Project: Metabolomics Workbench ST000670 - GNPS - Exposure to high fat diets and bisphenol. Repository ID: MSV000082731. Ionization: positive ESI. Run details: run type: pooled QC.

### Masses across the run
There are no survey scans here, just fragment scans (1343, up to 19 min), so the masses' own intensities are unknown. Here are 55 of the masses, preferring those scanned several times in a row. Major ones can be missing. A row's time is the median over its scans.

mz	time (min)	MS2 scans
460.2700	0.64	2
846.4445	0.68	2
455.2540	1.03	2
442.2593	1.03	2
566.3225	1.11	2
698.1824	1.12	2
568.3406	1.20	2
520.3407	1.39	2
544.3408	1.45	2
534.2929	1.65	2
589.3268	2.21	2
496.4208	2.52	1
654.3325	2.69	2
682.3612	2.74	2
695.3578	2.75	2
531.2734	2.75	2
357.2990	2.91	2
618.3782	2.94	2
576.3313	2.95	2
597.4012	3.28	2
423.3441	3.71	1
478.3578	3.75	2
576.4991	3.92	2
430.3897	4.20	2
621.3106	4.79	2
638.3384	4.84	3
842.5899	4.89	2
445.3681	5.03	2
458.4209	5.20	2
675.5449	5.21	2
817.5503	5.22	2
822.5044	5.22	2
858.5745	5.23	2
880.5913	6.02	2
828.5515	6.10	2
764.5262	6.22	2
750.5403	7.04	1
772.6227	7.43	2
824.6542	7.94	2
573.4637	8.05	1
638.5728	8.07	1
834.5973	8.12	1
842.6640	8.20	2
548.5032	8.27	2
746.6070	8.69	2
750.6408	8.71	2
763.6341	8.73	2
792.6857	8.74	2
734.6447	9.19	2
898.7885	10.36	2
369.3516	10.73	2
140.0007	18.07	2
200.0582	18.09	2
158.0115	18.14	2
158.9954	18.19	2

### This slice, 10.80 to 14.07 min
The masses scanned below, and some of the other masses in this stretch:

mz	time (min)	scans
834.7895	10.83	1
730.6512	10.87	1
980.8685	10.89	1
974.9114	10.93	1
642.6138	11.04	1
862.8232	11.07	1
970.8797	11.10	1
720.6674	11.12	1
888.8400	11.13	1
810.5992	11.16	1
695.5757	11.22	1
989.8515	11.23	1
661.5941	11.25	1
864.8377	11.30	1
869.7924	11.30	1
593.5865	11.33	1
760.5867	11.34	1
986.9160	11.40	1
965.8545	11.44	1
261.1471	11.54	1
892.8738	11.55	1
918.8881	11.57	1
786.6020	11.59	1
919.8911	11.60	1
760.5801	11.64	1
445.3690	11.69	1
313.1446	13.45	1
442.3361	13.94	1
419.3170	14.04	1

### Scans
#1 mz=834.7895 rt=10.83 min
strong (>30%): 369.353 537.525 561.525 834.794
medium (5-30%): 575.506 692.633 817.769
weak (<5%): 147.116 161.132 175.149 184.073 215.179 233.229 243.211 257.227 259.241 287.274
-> C53H104NO5+; most likely C53H100O5 as [M+NH4]+. No structure assigned. (p = 0.92). Likely class: Glycerolipids.
Peaks: m/z 369.353 C27H45+; m/z 537.525 C35H69O3+; m/z 561.525 C37H69O3+; m/z 817.769 C53H101O5+ (loss of NH3); m/z 834.794 C53H104NO5+ (precursor)

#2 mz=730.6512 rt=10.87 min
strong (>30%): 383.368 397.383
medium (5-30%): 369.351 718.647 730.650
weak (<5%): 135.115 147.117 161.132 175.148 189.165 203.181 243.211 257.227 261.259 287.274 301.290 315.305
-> C50H84NO2+; most likely C50H80O2 as [M+NH4]+. No structure assigned. (p = 0.97).
Peaks: m/z 147.117 C11H15+; m/z 161.132 C12H17+; m/z 369.351 C27H45+; m/z 383.368 C28H47+; m/z 397.383 C29H49+; m/z 730.650 C50H84NO2+ (precursor)
Candidates for C50H80O2 [M+NH4]+, with the chance of each: CCC=CCC=CCC=CCC=CCC=CCCCCC(=O)OC1CCC2(C)C(=CCC3C2CCC2(C)C(C(C)CCC(CC)C(C)C)CCC32)C1 (in silico) 0.07; CCCCCC=CCC=CCC=CCC=CCC=CCCC(=O)OC1CCC2(C)C(=CCC3C2CCC2(C)C(C(C)CCC(C)C(C)C)CCC32)C1 (in silico) 0.05; something else 0.88

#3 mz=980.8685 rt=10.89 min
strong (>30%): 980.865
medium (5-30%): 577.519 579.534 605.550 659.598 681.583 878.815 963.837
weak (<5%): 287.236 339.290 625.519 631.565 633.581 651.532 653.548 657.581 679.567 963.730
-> The ion is C63H114NO6+. (p = 0.98).
Peaks: m/z 287.236 C20H31O+; m/z 339.290 C21H39O3+; m/z 577.519 C37H69O4+; m/z 579.534 C37H71O4+; m/z 605.550 C39H73O4+; m/z 625.519 C41H69O4+; m/z 631.565 C41H75O4+; m/z 633.581 C41H77O4+; m/z 651.532 C43H71O4+; m/z 653.548 C43H73O4+; m/z 657.581 C43H77O4+; m/z 659.598 C43H79O4+; m/z 679.567 C45H75O4+; m/z 681.583 C45H77O4+; m/z 963.837 C63H111O6+ (loss of NH3); m/z 980.865 C63H114NO6+ (precursor)

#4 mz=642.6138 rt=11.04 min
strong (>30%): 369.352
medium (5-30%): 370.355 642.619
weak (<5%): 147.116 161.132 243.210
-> Tentative: Cholesteryl palmitate (C43H76O2, [M+NH4]+), C1CC(OC(=O)CCCCCCCCCCCCCCC)CC2=CCC3C(CCC4(C)C(C(C)CCCC(C)C)CCC34)C12C, or a close isomer. In shorthand, CE 16:0. Branching and double-bond position are not determined by this spectrum.
Peaks: m/z 147.116 C11H15+; m/z 161.132 C12H17+; m/z 243.210 C18H27+; m/z 369.352 C27H45+; m/z 642.619 C43H80NO2+ (precursor)

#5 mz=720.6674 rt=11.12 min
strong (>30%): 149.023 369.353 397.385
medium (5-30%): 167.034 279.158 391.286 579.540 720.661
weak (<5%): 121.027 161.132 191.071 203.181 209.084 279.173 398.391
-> Tentative composition C49H86NO2+.

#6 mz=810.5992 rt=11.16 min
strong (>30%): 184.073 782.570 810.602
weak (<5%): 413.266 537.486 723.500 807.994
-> Fragments are those of a phosphatidylcholine. Mass fits PC 38:4, C46H84NO8P, as [M+H]+.
Peaks: m/z 184.073 C5H15NO4P+; m/z 782.570 C44H81NO8P+ (loss of C2H4); m/z 810.602 C46H85NO8P+ (precursor)

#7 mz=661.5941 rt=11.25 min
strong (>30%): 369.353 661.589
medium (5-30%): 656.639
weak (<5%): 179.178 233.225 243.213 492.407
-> Tentatively the lipid CE 17:0 (C44H78O2, [M+Na]+). This ion alone may not settle the call. (p = 0.70)

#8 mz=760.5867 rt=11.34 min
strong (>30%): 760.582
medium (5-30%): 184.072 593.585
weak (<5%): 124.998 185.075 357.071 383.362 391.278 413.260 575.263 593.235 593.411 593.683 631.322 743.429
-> PC 34:1, C42H82NO8P, [M+H]+; phosphatidylcholine by its class-specific fragments. Sum composition; the individual chains are not resolved.
Peaks: m/z 184.072 C5H15NO4P+; m/z 593.585 C39H77O3+ (loss of C3H6NO5P); m/z 760.582 C42H83NO8P+ (precursor)

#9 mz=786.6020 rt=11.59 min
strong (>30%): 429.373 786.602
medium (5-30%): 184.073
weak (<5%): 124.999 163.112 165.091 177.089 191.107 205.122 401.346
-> Lipid: PC 36:2 (C44H84NO8P, [M+H]+).
Peaks: m/z 165.091 C10H13O2+; m/z 184.073 C5H15NO4P+; m/z 429.373 C29H49O2+; m/z 786.602 C44H85NO8P+ (precursor)

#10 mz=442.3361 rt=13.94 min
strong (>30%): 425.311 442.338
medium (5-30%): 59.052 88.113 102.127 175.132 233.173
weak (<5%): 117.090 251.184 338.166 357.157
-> [M+NH4]+ of C21H44O8; probably PPG (7), CC(O)COC(C)COC(C)COC(C)COC(C)COC(C)COC(C)CO or a near isomer. (p = 0.76).
Peaks: m/z 175.132 C9H19O3+; m/z 233.173 C12H25O4+; m/z 251.184 C12H27O5+ (loss of C9H21NO3); m/z 425.311 C21H45O8+ (loss of NH3); m/z 442.338 C21H48NO8+ (precursor)
Candidates for C21H44O8 [M+NH4]+, with the chance of each: PPG (7), CC(O)COC(C)COC(C)COC(C)COC(C)COC(C)COC(C)CO 0.20; CC(O)COCC(C)OCC(C)OCC(C)OCC(C)OCC(C)OCC(C)O 0.07; OCCCOCCCOCCCOCCCOCCCOCCCOCCCO 0.06; something else 0.67

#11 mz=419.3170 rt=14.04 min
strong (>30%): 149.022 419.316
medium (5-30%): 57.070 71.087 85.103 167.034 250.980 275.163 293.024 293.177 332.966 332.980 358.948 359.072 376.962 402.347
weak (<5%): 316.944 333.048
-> C26H43O4+; most likely C26H42O4 as [M+H]+. No structure assigned. (p = 0.76). Likely class: Benzene and substituted derivatives.
Peaks: m/z 57.070 C4H9+; m/z 71.087 C5H11+; m/z 149.022 C8H5O3+; m/z 167.034 C8H7O4+; m/z 275.163 C17H23O3+ (loss of C9H20O); m/z 293.177 C17H25O4+ (loss of C9H18); m/z 419.316 C26H43O4+ (precursor)
Candidates for C26H42O4 [M+H]+, with the chance of each: bis(4,6-dimethylheptyl) benzene-1,2-dicarboxylate, CC(C)CC(C)CCCOC(=O)c1ccccc1C(=O)OCCCC(C)CC(C)C 0.10; Diisononyl phthalate, CC(C)CCCCCCOC(=O)c1ccccc1C(=O)OCCCCCCC(C)C 0.03; something else 0.87

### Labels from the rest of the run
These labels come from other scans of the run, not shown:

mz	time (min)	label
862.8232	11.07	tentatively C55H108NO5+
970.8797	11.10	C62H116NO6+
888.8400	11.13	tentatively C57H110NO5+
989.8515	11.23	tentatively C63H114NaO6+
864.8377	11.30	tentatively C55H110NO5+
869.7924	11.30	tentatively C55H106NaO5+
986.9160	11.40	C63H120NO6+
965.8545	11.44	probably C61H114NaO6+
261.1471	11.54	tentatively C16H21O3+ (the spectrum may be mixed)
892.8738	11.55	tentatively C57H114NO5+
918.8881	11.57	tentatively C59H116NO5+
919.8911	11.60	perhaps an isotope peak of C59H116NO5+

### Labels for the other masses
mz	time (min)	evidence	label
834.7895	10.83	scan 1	probably C53H100O5 [M+NH4]+
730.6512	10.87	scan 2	probably C50H80O2 [M+NH4]+
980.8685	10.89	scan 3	C63H114NO6+
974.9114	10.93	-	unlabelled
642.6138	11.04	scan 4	tentatively Cholesteryl palmitate or an isomer, C43H76O2 [M+NH4]+
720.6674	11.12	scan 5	tentatively C49H86NO2+
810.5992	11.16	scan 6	PC 38:4, C46H84NO8P [M+H]+
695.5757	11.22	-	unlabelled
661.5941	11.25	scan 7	tentatively CE 17:0, C44H78O2 [M+Na]+
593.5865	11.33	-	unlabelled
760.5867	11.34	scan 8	PC 34:1, C42H82NO8P [M+H]+
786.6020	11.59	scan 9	PC 36:2, C44H84NO8P [M+H]+
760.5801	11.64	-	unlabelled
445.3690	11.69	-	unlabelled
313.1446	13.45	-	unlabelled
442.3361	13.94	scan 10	likely PPG (7) or an isomer, C21H44O8 [M+NH4]+, usually a lab contaminant
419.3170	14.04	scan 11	probably C26H42O4 [M+H]+